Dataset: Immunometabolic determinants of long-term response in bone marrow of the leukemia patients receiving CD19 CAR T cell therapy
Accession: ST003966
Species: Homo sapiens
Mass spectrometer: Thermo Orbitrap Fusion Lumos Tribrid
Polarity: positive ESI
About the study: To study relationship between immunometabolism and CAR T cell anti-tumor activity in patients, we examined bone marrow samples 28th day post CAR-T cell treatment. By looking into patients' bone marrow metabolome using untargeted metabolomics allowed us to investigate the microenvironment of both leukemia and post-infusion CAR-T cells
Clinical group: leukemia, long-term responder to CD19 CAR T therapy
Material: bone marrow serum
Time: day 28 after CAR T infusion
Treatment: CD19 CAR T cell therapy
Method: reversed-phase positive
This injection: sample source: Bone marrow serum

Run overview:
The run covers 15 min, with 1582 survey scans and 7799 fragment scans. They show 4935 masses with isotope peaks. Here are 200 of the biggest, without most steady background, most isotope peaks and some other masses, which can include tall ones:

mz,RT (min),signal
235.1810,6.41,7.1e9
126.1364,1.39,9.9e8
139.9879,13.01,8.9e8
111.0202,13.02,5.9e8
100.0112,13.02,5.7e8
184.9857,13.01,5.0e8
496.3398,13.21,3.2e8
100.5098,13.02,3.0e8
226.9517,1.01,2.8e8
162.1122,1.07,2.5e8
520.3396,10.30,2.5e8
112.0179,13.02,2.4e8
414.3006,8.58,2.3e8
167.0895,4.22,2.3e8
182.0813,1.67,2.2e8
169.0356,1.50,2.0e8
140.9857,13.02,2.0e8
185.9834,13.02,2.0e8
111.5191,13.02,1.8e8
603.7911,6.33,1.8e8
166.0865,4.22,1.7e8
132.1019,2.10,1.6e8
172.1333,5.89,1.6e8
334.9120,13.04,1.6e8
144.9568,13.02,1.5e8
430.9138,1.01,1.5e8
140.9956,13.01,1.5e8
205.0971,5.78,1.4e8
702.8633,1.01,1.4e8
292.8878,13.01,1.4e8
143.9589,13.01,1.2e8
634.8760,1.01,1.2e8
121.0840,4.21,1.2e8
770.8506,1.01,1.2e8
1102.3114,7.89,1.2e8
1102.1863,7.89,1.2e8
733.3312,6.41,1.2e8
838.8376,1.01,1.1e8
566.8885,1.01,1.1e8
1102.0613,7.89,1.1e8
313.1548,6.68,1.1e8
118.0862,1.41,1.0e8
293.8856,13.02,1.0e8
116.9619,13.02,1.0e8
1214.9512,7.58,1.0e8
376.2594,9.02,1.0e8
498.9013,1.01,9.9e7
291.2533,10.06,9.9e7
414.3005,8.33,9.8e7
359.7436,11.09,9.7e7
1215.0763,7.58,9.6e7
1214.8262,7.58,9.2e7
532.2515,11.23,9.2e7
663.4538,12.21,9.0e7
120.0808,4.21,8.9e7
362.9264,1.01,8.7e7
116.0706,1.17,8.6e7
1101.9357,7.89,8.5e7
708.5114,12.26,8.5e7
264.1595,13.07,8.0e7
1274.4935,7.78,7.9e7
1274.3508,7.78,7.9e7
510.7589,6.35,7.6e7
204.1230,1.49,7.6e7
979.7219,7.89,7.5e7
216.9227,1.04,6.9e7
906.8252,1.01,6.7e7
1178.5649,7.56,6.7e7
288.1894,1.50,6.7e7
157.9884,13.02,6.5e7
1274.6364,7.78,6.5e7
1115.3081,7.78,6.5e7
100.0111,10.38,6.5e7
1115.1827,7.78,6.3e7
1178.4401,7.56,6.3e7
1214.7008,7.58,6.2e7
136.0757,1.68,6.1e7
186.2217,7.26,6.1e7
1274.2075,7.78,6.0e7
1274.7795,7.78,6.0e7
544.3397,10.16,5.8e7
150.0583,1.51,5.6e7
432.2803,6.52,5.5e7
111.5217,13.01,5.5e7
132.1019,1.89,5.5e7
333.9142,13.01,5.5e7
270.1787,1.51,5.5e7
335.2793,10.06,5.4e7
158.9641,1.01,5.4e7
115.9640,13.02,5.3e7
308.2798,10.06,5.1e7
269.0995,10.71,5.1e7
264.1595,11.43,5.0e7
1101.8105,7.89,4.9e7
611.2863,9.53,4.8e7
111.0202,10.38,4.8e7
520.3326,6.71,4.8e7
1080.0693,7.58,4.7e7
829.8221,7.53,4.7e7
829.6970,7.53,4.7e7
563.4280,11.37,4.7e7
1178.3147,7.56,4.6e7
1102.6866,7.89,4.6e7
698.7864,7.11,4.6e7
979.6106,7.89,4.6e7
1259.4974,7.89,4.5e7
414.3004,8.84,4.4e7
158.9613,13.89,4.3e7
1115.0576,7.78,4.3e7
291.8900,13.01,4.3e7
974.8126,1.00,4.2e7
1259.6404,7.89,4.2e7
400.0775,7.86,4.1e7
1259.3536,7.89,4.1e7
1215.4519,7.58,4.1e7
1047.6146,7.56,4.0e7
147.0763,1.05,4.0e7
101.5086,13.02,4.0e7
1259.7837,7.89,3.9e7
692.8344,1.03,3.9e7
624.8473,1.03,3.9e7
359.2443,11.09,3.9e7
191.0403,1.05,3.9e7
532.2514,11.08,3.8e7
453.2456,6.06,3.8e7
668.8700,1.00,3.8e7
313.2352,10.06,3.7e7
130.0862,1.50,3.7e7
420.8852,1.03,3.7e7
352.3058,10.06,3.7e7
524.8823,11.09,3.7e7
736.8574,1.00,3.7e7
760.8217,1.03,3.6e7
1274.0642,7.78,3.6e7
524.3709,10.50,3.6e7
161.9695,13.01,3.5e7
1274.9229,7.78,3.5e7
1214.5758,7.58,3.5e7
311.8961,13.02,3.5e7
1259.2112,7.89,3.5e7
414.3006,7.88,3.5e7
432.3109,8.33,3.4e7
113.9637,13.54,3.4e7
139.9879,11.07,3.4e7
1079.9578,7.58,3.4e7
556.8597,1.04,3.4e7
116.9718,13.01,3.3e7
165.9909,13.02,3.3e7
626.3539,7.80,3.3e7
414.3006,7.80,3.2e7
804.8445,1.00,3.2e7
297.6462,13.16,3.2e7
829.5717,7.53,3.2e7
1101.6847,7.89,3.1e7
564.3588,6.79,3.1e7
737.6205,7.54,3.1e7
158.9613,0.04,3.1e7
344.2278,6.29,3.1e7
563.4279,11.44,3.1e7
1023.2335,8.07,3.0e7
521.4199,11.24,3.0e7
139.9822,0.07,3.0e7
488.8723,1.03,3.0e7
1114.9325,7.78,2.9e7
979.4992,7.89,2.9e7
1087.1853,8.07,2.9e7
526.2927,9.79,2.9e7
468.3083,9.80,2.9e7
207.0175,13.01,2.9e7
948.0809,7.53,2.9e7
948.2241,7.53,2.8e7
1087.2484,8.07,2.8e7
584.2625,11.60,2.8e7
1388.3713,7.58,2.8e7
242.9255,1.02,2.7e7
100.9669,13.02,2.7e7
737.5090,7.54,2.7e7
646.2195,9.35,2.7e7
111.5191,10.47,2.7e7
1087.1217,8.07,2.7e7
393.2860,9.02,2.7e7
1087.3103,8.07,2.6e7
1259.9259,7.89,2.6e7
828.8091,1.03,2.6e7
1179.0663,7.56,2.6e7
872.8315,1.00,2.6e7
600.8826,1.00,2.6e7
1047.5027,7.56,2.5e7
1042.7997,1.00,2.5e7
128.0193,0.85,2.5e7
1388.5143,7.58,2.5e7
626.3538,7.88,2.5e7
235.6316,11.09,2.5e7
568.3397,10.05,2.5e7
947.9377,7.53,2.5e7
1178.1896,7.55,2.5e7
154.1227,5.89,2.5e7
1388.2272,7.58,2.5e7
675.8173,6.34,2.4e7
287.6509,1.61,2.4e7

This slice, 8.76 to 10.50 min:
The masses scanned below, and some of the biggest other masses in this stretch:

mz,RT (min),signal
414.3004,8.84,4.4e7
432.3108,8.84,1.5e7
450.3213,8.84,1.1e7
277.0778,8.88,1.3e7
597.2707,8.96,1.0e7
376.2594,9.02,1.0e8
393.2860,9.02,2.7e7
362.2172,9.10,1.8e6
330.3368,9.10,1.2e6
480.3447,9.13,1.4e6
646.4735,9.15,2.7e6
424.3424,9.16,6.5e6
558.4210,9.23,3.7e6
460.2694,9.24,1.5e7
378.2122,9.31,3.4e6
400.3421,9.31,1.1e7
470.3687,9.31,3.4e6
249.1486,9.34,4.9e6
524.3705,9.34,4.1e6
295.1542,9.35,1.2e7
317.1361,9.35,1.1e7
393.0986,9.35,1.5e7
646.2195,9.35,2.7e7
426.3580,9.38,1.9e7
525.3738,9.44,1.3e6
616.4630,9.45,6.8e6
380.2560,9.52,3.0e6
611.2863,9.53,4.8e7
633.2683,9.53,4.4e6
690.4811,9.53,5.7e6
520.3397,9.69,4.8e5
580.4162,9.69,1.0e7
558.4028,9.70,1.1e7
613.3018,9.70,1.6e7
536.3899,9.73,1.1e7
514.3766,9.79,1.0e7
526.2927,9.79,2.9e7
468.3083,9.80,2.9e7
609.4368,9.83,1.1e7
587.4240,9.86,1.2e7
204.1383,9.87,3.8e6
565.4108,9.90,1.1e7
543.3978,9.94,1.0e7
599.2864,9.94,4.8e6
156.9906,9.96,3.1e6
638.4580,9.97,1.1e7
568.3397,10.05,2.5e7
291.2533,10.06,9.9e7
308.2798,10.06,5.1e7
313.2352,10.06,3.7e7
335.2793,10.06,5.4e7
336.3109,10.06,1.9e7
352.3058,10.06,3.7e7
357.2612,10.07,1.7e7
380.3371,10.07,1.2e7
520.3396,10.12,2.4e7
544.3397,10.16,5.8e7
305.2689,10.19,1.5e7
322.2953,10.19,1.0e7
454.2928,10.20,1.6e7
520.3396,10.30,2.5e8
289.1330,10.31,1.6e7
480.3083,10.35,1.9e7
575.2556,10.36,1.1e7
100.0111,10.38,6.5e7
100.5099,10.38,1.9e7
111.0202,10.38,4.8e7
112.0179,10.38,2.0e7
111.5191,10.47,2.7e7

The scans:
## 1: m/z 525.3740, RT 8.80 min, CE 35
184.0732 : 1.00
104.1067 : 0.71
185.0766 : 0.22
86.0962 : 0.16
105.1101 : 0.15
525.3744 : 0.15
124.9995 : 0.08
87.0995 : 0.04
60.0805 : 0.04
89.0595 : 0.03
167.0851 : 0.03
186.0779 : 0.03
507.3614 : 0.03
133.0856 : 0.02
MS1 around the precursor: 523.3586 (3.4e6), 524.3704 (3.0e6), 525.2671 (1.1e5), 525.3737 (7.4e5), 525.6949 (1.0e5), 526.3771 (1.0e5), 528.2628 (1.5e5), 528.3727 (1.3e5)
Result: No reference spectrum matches. No formula scored well. Small ions: 104.1067 C5H14NO+, 86.0962 C5H12N+.

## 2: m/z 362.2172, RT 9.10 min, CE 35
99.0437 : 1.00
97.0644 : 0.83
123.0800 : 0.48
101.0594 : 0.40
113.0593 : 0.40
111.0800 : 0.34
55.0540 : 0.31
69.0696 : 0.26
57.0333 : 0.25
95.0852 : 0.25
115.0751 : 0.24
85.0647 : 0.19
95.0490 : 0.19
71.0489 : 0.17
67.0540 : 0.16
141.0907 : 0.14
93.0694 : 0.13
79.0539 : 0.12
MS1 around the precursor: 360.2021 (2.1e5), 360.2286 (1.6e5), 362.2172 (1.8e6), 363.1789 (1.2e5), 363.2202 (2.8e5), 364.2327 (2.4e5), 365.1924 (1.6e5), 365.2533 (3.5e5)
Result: Composition C17H32NO7+; not identified further.
Peak assignments: 141.0907: C8H13O2+; 123.0800: C8H11O+; 115.0751: C6H11O2+; 113.0593: C6H9O2+; 111.0800: C7H11O+; 101.0594: C5H9O2+; 99.0437: C5H7O2+; 97.0644: C6H9O+; 95.0852: C7H11+; 95.0490: C6H7O+; 93.0694: C7H9+; 85.0647: C5H9O+; 79.0539: C6H7+; 71.0489: C4H7O+; 69.0696: C5H9+; 67.0540: C5H7+; 57.0333: C3H5O+; 55.0540: C4H7+

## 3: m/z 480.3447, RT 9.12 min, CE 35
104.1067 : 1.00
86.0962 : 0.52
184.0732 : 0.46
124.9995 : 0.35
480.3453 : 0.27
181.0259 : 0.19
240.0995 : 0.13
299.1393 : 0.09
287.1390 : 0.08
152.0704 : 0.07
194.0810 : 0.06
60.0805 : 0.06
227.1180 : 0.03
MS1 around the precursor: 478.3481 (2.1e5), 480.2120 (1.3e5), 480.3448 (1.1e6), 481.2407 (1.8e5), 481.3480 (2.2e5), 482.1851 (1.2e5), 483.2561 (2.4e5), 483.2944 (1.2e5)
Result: Likely formula C24H50NO6P ([M+H]+, ion C24H51NO6P+). Class: Glycerophospholipids.
Peak assignments: 480.3453: C24H51NO6P+ precursor; 240.0995: C8H19NO5P+; 194.0810: C10H12NO3+; 184.0732: C5H15NO4P+; 181.0259: C5H10O5P+; 152.0704: C8H10NO2+; 124.9995: C2H6O4P+; 104.1067: C5H14NO+; 86.0962: C5H12N+; 60.0805: C3H10N+

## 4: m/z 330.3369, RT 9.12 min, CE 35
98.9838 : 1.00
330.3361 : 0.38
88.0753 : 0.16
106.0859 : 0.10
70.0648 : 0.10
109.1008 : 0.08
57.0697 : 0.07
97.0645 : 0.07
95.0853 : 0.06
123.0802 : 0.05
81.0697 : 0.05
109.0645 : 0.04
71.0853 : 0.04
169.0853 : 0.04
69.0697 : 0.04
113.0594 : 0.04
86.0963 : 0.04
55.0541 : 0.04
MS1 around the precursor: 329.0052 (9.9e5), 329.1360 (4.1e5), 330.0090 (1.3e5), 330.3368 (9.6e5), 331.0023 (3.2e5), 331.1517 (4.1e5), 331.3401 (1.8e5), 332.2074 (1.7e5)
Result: Likely formula C20H40O2 ([M+NH4]+, ion C20H44NO2+). Some main peaks are unassigned, so the spectrum may be mixed.

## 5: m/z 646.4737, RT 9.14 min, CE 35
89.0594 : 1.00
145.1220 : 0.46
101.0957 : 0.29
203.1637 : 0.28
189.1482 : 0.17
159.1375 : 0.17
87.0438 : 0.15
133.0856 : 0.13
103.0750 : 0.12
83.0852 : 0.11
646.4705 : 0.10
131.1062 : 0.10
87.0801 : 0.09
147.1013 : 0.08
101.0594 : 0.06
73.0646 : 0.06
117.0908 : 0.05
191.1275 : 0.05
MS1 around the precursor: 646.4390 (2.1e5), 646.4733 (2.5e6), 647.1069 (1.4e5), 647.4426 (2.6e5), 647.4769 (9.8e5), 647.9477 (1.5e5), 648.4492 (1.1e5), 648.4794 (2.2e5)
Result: Likely formula C31H64O12 ([M+NH4]+, ion C31H68NO12+).
Peak assignments: 646.4705: C31H68NO12+ precursor; 203.1637: C11H23O3+; 191.1275: C9H19O4+; 189.1482: C10H21O3+; 159.1375: C9H19O2+; 147.1013: C7H15O3+; 145.1220: C8H17O2+; 133.0856: C6H13O3+; 131.1062: C7H15O2+; 117.0908: C6H13O2+; 103.0750: C5H11O2+; 101.0957: C6H13O+; 101.0594: C5H9O2+; 89.0594: C4H9O2+; 87.0801: C5H11O+; 87.0438: C4H7O2+; 83.0852: C6H11+; 73.0646: C4H9O+

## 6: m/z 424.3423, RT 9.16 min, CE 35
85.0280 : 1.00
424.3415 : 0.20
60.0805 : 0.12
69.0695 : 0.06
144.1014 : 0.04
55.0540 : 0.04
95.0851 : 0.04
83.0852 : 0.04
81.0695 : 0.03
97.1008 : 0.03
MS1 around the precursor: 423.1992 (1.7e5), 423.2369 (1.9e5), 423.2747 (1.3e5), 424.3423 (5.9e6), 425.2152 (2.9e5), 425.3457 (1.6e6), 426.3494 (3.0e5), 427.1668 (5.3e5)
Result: Composition C25H46NO4+; not identified further. Class: Fatty Acyls.
Peak assignments: 424.3415: C25H46NO4+ precursor; 144.1014: C7H14NO2+; 85.0280: C4H5O2+; 69.0695: C5H9+; 60.0805: C3H10N+; 55.0540: C4H7+

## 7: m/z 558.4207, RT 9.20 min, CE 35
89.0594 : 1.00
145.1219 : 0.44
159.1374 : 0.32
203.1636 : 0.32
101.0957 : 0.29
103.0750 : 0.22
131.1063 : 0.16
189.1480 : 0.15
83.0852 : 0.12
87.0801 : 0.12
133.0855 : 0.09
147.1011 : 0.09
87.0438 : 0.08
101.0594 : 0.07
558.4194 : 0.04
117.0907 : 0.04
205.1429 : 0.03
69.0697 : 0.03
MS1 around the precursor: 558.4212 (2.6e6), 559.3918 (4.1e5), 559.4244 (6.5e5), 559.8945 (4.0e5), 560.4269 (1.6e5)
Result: Likely formula C27H56O10 ([M+NH4]+, ion C27H60NO10+). Class: Organooxygen compounds.
Possible structures for C27H56O10 [M+NH4]+ (probability): CCCCCOCCOCCOCCOCCOCCOCCOCCOCCOCCOCCCC, p=0.10; CCCCOCCCOCCOCCOCCOCCOCCOCCOCCOCCOCCCC (in silico), p=0.03; none of these, p=0.87
Peak assignments: 558.4194: C27H60NO10+ precursor; 203.1636: C11H23O3+; 189.1480: C10H21O3+; 159.1374: C9H19O2+; 147.1011: C7H15O3+; 145.1219: C8H17O2+; 133.0855: C6H13O3+; 131.1063: C7H15O2+; 103.0750: C5H11O2+; 101.0957: C6H13O+; 101.0594: C5H9O2+; 89.0594: C4H9O2+; 87.0801: C5H11O+; 87.0438: C4H7O2+; 83.0852: C6H11+

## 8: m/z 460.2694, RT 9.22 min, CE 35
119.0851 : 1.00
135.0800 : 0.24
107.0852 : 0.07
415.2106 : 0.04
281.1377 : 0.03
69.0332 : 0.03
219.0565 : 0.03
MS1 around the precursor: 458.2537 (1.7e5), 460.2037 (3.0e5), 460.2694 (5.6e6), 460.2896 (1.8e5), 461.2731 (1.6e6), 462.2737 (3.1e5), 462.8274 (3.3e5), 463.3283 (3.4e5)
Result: Formula only (level 4): ion C26H38NO6+; adduct uncertain.
Peak assignments: 135.0800: C9H11O+; 119.0851: C9H11+; 107.0852: C8H11+

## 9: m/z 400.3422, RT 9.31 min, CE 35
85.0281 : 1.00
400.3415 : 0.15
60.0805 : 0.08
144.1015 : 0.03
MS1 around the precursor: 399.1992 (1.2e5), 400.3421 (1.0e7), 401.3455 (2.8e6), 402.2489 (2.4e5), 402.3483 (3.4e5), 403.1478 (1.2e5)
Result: Composition C23H46NO4+; not identified further. Class: Fatty Acyls.
Peak assignments: 400.3415: C23H46NO4+ precursor; 85.0281: C4H5O2+; 60.0805: C3H10N+

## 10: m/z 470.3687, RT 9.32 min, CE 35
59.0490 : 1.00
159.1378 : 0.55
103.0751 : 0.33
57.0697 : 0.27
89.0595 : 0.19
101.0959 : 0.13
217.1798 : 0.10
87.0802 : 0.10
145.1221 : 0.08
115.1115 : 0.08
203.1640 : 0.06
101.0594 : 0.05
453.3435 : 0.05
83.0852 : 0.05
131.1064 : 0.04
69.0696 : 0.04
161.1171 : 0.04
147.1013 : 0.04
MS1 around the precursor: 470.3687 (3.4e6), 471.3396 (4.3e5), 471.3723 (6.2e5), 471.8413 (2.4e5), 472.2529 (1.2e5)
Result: Likely formula C23H48O8 ([M+NH4]+, ion C23H52NO8+). Class: Organooxygen compounds.
Possible structures for C23H48O8 [M+NH4]+ (probability): CCCCOCCCOCCOCCOCCOCCOCCOCCOCCCC (in silico), p=0.08; CCCCCOCCOCCOCCOCCOCCOCCOCCOCCCC, p=0.04; none of these, p=0.88
Peak assignments: 217.1798: C12H25O3+; 203.1640: C11H23O3+; 159.1378: C9H19O2+; 145.1221: C8H17O2+; 131.1064: C7H15O2+; 115.1115: C7H15O+; 103.0751: C5H11O2+; 101.0959: C6H13O+; 101.0594: C5H9O2+; 89.0595: C4H9O2+; 87.0802: C5H11O+; 83.0852: C6H11+; 69.0696: C5H9+; 59.0490: C3H7O+; 57.0697: C4H9+

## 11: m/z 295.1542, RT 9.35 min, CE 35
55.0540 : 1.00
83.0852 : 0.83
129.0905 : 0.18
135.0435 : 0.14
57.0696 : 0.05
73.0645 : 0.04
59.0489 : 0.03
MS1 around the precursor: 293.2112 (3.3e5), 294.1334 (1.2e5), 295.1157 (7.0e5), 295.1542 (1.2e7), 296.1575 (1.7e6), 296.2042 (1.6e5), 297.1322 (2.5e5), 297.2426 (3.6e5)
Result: Likely formula C16H22O5 ([M+H]+, ion C16H23O5+). Class: Benzene and substituted derivatives.
Possible structures for C16H22O5 [M+H]+ (probability): COC(=O)c1ccc(C)c(OCCCC(C)(C)C(=O)O)c1 (in silico), p=0.18; COC(=O)CCCC(C)(C)c1cc(C)c(O)c(C(=O)O)c1, p=0.03; none of these, p=0.79
Peak assignments: 135.0435: C8H7O2+ (C8H16O3 lost); 129.0905: C7H13O2+ (C9H10O3 lost); 83.0852: C6H11+; 73.0645: C4H9O+; 57.0696: C4H9+; 55.0540: C4H7+

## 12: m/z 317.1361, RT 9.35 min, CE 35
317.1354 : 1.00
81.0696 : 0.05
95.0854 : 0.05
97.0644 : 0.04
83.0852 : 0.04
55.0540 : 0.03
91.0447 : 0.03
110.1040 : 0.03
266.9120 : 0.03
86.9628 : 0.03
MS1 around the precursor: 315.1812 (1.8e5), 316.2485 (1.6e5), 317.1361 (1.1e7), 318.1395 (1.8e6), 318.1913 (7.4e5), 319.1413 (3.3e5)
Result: Comes out with scan 11, and together they fit one molecule, C16H22O5, as [M+H]+ there and [M+Na]+ here. So this ion is probably C16H22NaO5+.
Peak assignments: 317.1354: C16H22NaO5+ precursor; 97.0644: C6H9O+; 95.0854: C7H11+; 83.0852: C6H11+; 81.0696: C6H9+; 55.0540: C4H7+

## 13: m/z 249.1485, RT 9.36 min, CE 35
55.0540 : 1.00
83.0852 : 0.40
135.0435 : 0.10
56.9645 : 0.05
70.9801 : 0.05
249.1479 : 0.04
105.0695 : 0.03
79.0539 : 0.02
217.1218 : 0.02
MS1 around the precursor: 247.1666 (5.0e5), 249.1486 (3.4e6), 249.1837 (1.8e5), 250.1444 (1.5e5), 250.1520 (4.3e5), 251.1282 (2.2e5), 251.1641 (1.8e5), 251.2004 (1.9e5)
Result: Likely formula C15H20O3 ([M+H]+, ion C15H21O3+). Class: Benzene and substituted derivatives.
Possible structures for C15H20O3 [M+H]+ (probability): methyl 3-cyclohexyl-4-hydroxy-5-methylbenzoate, COC(=O)c1cc(C)c(O)c(C2CCCCC2)c1, p=0.06; methyl 3-cyclohexyl-4-methoxybenzoate, COC(=O)c1ccc(OC)c(C2CCCCC2)c1, p=0.04; none of these, p=0.90
Peak assignments: 249.1479: C15H21O3+ precursor; 135.0435: C8H7O2+ (C7H14O lost); 83.0852: C6H11+ (C9H10O3 lost); 55.0540: C4H7+ (C11H14O3 lost)

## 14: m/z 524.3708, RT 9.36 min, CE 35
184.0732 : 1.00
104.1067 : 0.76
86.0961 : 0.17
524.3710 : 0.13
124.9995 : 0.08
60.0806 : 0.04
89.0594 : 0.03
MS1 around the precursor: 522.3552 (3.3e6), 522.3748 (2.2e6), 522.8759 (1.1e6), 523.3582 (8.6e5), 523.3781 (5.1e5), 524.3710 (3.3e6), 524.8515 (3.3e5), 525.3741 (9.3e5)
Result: [M+H]+ of LPC 18:0, C26H54NO7P (rule-based lipid annotation).
Peak assignments: 524.3710: C26H55NO7P+ precursor; 184.0732: C5H15NO4P+; 124.9995: C2H6O4P+; 104.1067: C5H14NO+; 86.0961: C5H12N+; 60.0806: C3H10N+

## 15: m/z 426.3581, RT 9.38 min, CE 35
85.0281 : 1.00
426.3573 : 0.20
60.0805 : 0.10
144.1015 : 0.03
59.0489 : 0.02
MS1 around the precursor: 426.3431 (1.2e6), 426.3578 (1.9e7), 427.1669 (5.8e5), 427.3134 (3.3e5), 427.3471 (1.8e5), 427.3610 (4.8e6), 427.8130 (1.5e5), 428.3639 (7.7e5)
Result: Composition C25H48NO4+; not identified further. Class: Fatty Acyls.
Peak assignments: 426.3573: C25H48NO4+ precursor; 85.0281: C4H5O2+; 60.0805: C3H10N+

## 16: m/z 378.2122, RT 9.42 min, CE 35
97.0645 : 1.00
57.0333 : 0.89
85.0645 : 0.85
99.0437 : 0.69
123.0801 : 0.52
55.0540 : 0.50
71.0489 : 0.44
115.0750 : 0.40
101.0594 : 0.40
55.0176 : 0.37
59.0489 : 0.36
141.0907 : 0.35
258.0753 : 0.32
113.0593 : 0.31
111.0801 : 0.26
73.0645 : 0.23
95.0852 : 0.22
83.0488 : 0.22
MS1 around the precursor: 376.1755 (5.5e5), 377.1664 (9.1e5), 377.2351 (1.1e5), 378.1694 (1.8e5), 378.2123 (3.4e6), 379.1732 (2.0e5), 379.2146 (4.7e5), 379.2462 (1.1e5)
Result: Composition C17H32NO8+; not identified further.
Possible structures for C17H28O8 [M+NH4]+ (probability): C(OCC(COCC1CO1)(COCC1CO1)COCC1CO1)C1CO1, p=0.23; none of these, p=0.77
Peak assignments: 141.0907: C8H13O2+; 123.0801: C8H11O+; 115.0750: C6H11O2+; 113.0593: C6H9O2+; 111.0801: C7H11O+; 101.0594: C5H9O2+; 99.0437: C5H7O2+; 97.0645: C6H9O+; 95.0852: C7H11+; 85.0645: C5H9O+; 83.0488: C5H7O+; 73.0645: C4H9O+; 71.0489: C4H7O+; 59.0489: C3H7O+; 57.0333: C3H5O+; 55.0540: C4H7+; 55.0176: C3H3O+

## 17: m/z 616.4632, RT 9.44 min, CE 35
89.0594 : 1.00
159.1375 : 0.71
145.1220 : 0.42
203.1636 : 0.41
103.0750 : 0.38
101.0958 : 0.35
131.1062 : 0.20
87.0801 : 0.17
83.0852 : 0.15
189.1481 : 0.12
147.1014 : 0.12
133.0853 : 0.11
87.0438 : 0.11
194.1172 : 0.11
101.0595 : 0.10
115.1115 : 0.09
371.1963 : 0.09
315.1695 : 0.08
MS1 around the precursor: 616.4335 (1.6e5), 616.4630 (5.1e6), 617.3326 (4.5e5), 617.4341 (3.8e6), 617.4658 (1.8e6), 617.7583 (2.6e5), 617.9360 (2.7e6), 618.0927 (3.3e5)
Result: Likely formula C30H62O11 ([M+NH4]+, ion C30H66NO11+). Class: Organooxygen compounds.
Peak assignments: 203.1636: C11H23O3+; 194.1172: C11H16NO2+; 189.1481: C10H21O3+; 159.1375: C9H19O2+; 147.1014: C7H15O3+; 145.1220: C8H17O2+; 133.0853: C6H13O3+; 131.1062: C7H15O2+; 115.1115: C7H15O+; 103.0750: C5H11O2+; 101.0958: C6H13O+; 101.0595: C5H9O2+; 89.0594: C4H9O2+; 87.0801: C5H11O+; 87.0438: C4H7O2+; 83.0852: C6H11+

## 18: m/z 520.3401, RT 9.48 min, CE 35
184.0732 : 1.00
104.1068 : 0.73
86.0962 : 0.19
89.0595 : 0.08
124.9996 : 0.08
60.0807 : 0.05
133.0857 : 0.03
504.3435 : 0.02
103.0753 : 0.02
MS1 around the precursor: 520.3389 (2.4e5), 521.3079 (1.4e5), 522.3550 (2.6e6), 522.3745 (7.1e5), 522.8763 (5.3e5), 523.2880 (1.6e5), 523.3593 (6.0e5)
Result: Lipid: LPC 18:2 (C26H50NO7P, [M+H]+). The chain is known only by its carbons and double bonds.
Peak assignments: 184.0732: C5H15NO4P+; 124.9996: C2H6O4P+; 104.1068: C5H14NO+; 86.0962: C5H12N+; 60.0807: C3H10N+

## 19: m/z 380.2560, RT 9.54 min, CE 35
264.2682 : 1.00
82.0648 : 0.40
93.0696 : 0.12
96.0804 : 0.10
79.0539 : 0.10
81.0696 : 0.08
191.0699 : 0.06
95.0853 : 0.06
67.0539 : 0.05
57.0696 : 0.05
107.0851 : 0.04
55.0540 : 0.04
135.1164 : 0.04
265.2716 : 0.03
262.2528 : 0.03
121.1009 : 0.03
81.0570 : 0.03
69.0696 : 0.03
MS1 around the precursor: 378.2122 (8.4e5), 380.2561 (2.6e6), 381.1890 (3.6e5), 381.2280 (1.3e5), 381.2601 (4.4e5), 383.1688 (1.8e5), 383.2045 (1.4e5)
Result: Lipid SPBP 18:1;O2 (C18H38NO5P, [M+H]+), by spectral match. Compound class: sphingoid base phosphate.
Peak assignments: 107.0851: C8H11+; 96.0804: C6H10N+; 95.0853: C7H11+; 93.0696: C7H9+; 82.0648: C5H8N+; 81.0696: C6H9+; 79.0539: C6H7+; 67.0539: C5H7+

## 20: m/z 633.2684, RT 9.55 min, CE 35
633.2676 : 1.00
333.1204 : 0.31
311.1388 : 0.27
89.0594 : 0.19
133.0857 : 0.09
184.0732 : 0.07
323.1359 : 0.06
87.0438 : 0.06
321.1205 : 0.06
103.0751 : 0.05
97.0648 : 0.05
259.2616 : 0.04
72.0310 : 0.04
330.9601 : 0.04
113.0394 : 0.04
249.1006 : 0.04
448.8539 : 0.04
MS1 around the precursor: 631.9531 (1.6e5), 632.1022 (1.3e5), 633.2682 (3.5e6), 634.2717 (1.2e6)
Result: Tentatively C=CC1=C(C)C(C=c2[nH]c(=Cc3[nH]c(C=C4NC(=O)C(C)=C4CCC(=O)OC)c(CCC(=O)OC)c3C)c(C)c2C=C)=NC1=O or a related isomer (C35H38N4O6, [M+Na]+). Class: Tetrapyrroles and derivatives. Another ion of the same compound would help confirm this.
Peak assignments: 633.2676: C35H38N4NaO6+ precursor; 333.1204: C18H18N2NaO3+; 323.1359: C17H20N2NaO3+; 321.1205: C17H18N2NaO3+; 249.1006: C16H13N2O+; 103.0751: C5H11O2+; 97.0648: C6H9O+; 87.0438: C4H7O2+

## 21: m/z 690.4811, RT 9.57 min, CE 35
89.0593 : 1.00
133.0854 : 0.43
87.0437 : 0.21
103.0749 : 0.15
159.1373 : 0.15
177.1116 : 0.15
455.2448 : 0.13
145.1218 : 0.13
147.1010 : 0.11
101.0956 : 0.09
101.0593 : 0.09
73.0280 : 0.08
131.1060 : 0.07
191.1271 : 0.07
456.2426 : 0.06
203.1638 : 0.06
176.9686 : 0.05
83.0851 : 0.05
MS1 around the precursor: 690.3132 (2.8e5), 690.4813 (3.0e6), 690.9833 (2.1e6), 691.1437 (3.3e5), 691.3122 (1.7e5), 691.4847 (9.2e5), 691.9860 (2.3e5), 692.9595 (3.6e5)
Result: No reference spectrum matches. No formula scored well. Small ions: 159.1373 C9H19O2+, 147.1010 C7H15O3+, 145.1218 C8H17O2+, 133.0854 C6H13O3+, 131.1060 C7H15O2+, 103.0749 C5H11O2+, 101.0956 C6H13O+, 101.0593 C5H9O2+, 89.0593 C4H9O2+, 87.0437 C4H7O2+, 73.0280 C3H5O2+.

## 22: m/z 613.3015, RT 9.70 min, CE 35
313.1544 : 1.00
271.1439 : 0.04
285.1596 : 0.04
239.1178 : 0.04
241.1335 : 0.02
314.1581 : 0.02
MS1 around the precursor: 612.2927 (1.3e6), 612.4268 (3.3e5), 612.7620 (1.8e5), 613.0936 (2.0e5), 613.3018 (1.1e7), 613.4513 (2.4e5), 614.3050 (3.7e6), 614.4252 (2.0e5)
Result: Tentatively C=CC1=C(C)C(=Cc2[nH]c(Cc3[nH]c(C=C4NC(=O)C(C=C)=C4C)c(C)c3CCC(=O)OC)c(CCC(=O)OC)c2C)NC1=O or a related isomer (C35H40N4O6, [M+H]+). Class: Tetrapyrroles and derivatives.
Peak assignments: 313.1544: C18H21N2O3+; 285.1596: C17H21N2O2+; 271.1439: C16H19N2O2+

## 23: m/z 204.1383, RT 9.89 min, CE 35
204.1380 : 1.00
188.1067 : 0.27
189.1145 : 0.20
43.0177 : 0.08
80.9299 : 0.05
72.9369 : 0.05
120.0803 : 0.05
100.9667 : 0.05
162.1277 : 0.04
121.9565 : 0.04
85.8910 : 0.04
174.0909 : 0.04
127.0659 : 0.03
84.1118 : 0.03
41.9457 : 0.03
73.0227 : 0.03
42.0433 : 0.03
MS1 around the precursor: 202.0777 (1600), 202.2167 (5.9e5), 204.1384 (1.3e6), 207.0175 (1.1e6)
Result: Composition C13H18NO+; not identified further.
Peak assignments: 204.1380: C13H18NO+ precursor; 189.1145: C12H15NO+•; 188.1067: C12H14NO+ (CH4 lost); 174.0909: C11H12NO+ (C2H6 lost); 162.1277: C11H16N+ (C2H2O lost); 120.0803: C8H10N+ (C5H8O lost); 43.0177: C2H3O+ (C11H15N lost)

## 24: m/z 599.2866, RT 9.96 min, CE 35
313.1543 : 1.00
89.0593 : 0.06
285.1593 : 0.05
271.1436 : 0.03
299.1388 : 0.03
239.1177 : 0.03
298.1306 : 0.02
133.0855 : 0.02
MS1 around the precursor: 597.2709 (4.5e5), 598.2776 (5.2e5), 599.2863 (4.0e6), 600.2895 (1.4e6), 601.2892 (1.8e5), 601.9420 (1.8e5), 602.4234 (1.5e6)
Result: Likely formula C34H38N4O6 ([M+H]+, ion C34H39N4O6+). Class: Tetrapyrroles and derivatives.
Possible structures for C34H38N4O6 [M+H]+ (probability): C=CC1=C(C)C(=Cc2[nH]c(Cc3[nH]c(C=C4NC(=O)C(C)=C4C=C)c(C)c3CCC(=O)O)c(CCC(=O)OC)c2C)NC1=O, p=0.11; C=CC1=C(C)C(=O)NC1=Cc1[nH]c(C(C)c2[nH]c(C=C3NC(=O)C(C)=C3C=C)c(C)c2CCC(=O)O)c(CCC(=O)O)c1C, p=0.08; C=CC1=C(C)C(=Cc2[nH]c(Cc3[nH]c(C=C4NC(=O)C(C)=C4C=C)c(C)c3CCC(=O)OC)c(CCC(=O)O)c2C)NC1=O, p=0.08; C=CC1=C(C)C(=Cc2[nH]c(Cc3[nH]c(C=C4NC(=O)C(C=C)=C4C)c(C)c3CCC(=O)OC)c(CCC(=O)O)c2C)NC1=O, p=0.06; C=CC1=C(C)C(=O)NC1=Cc1[nH]c(Cc2[nH]c(C=C3NC(=O)C(C)=C3C=C)c(C)c2CCC(=O)OC)c(CCC(=O)O)c1C, p=0.04; none of these, p=0.63
Peak assignments: 313.1543: C18H21N2O3+; 285.1593: C17H21N2O2+

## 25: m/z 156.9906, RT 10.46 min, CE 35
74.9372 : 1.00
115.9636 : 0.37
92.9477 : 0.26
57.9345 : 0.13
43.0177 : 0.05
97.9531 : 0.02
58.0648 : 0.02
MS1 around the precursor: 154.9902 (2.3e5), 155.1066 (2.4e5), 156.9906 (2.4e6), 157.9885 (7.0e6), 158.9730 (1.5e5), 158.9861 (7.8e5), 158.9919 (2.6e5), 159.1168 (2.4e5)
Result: Reads as inorganic or metal-containing ion.

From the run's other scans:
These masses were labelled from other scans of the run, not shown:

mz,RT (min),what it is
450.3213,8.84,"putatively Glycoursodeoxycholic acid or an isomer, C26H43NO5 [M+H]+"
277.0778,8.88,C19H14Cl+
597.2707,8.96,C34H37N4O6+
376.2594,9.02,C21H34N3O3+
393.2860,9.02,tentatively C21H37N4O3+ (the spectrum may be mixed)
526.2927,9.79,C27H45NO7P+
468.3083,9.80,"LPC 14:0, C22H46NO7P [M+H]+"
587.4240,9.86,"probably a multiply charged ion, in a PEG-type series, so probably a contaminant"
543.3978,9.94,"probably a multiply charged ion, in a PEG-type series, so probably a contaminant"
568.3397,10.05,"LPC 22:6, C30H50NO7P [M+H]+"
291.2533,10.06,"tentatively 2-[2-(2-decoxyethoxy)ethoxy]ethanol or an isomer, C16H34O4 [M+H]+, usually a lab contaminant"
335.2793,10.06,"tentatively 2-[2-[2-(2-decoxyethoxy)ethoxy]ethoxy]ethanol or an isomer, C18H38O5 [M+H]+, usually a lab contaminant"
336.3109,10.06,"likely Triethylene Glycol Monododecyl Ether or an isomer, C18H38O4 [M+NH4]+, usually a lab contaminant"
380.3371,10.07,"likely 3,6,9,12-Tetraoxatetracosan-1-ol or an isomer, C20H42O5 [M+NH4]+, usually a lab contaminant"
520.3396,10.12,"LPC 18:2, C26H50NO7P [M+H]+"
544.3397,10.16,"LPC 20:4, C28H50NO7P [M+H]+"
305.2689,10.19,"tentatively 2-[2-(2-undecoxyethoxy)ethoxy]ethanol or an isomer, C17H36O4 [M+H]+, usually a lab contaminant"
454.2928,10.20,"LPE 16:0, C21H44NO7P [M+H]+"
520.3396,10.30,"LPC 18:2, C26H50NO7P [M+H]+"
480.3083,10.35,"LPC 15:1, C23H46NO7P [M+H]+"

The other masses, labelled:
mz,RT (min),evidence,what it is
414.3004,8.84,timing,probably [M+H-2H2O]+ of the molecule that gives 450.3213 (putatively Glycoursodeoxycholic acid or an isomer)
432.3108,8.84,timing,probably [M+H-H2O]+ of the molecule that gives 450.3213 (putatively Glycoursodeoxycholic acid or an isomer)
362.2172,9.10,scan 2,C17H32NO7+
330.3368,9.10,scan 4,probably C20H40O2 [M+NH4]+ (the spectrum may be mixed)
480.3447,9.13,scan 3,probably C24H50NO6P [M+H]+
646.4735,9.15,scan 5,probably C31H64O12 [M+NH4]+
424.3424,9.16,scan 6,C25H46NO4+
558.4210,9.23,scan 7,probably C27H56O10 [M+NH4]+
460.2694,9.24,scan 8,C26H38NO6+
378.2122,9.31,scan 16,C17H32NO8+
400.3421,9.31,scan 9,C23H46NO4+
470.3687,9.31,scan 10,probably C23H48O8 [M+NH4]+
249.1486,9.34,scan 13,probably C15H20O3 [M+H]+
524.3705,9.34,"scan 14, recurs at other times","LPC 18:0, C26H54NO7P [M+H]+ (perhaps background, or a peak's tail)"
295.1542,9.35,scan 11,probably C16H22O5 [M+H]+
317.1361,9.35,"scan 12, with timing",probably [M+Na]+ of the molecule that gives 295.1542 (C16H22O5)
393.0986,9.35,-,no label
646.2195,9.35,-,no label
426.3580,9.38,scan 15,C25H48NO4+
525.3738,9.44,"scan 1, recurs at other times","no label (perhaps background, or a peak's tail)"
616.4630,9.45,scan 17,"probably C30H62O11 [M+NH4]+, in a PEG-type series, so probably a contaminant"
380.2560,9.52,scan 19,"putatively SPBP 18:1;O2, C18H38NO5P [M+H]+"
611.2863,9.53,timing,probably [M+H]+ of the molecule that gives 633.2683 (C35H38N4O6)
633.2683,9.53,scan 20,"tentatively C=CC1=C(C)C(C=c2[nH]c(=Cc3[nH]c(C=C4NC(=O)C(C)=C4CCC(=O)OC)c(CCC(=O)OC)c3C)c(C)c2C=C)=NC1=O or an isomer, C35H38N4O6 [M+Na]+"
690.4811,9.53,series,"likely an ethoxylated polymer, one of a series 44.026 Da apart in neutral mass"
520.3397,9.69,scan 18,"LPC 18:2, C26H50NO7P [M+H]+"
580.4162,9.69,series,"likely an ethoxylated polymer, one of a series 44.026 Da apart in neutral mass"
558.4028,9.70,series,"likely an ethoxylated polymer, one of a series 44.026 Da apart in neutral mass"
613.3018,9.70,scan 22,"tentatively C=CC1=C(C)C(=Cc2[nH]c(Cc3[nH]c(C=C4NC(=O)C(C=C)=C4C)c(C)c3CCC(=O)OC)c(CCC(=O)OC)c2C)NC1=O or an isomer, C35H40N4O6 [M+H]+"
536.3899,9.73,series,"likely an ethoxylated polymer, one of a series 44.026 Da apart in neutral mass"
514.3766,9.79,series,"likely an ethoxylated polymer, one of a series 44.026 Da apart in neutral mass"
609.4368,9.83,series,"likely an ethoxylated polymer, one of a series 44.026 Da apart in neutral mass"
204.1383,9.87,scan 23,C13H18NO+
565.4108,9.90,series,"likely an ethoxylated polymer, one of a series 44.026 Da apart in neutral mass"
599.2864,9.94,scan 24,probably C34H38N4O6 [M+H]+
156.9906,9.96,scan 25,probably an inorganic or metal-containing ion
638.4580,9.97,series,"likely an ethoxylated polymer, one of a series 44.026 Da apart in neutral mass"
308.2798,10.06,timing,"probably [M+NH4]+ of the molecule that gives 291.2533 (tentatively 2-[2-(2-decoxyethoxy)ethoxy]ethanol or an isomer), usually a lab contaminant"
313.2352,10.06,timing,"probably [M+Na]+ of the molecule that gives 291.2533 (tentatively 2-[2-(2-decoxyethoxy)ethoxy]ethanol or an isomer), usually a lab contaminant"
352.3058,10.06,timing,"probably [M+NH4]+ of the molecule that gives 335.2793 (C18H38O5), usually a lab contaminant"
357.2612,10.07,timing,"probably [M+Na]+ of the molecule that gives 335.2793 (C18H38O5), usually a lab contaminant"
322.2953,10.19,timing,"probably [M+NH4]+ of the molecule that gives 305.2689 (tentatively 2-[2-(2-undecoxyethoxy)ethoxy]ethanol or an isomer), usually a lab contaminant"
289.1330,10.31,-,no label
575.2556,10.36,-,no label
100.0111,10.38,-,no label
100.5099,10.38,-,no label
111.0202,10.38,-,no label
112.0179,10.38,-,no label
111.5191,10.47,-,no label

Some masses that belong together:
- At 8.84 min, 3 masses probably come from one molecule, putatively Glycoursodeoxycholic acid or an isomer (C26H43NO5): 450.3213 [M+H]+, 432.3108 [M+H-H2O]+ and 414.3004 [M+H-2H2O]+.
- At 9.35 min, 2 masses probably come from one molecule, C16H22O5: 295.1542 [M+H]+ and 317.1361 [M+Na]+.
- At 9.53 min, 2 masses probably come from one molecule, tentatively C=CC1=C(C)C(C=c2[nH]c(=Cc3[nH]c(C=C4NC(=O)C(C)=C4CCC(=O)OC)c(CCC(=O)OC)c3C)c(C)c2C=C)=NC1=O or an isomer (C35H38N4O6): 633.2683 [M+Na]+ and 611.2863 [M+H]+.
- At 10.06 min, 3 masses probably come from one molecule, tentatively 2-[2-(2-decoxyethoxy)ethoxy]ethanol or an isomer (C16H34O4), usually a lab contaminant: 291.2533 [M+H]+, 313.2352 [M+Na]+ and 308.2798 [M+NH4]+.
- At 10.06 min, 3 masses probably come from one molecule, tentatively 2-[2-[2-(2-decoxyethoxy)ethoxy]ethoxy]ethanol or an isomer (C18H38O5), usually a lab contaminant: 335.2793 [M+H]+, 357.2612 [M+Na]+ and 352.3058 [M+NH4]+.
- At 10.19 min, 2 masses probably come from one molecule, tentatively 2-[2-(2-undecoxyethoxy)ethoxy]ethanol or an isomer (C17H36O4), usually a lab contaminant: 305.2689 [M+H]+ and 322.2953 [M+NH4]+.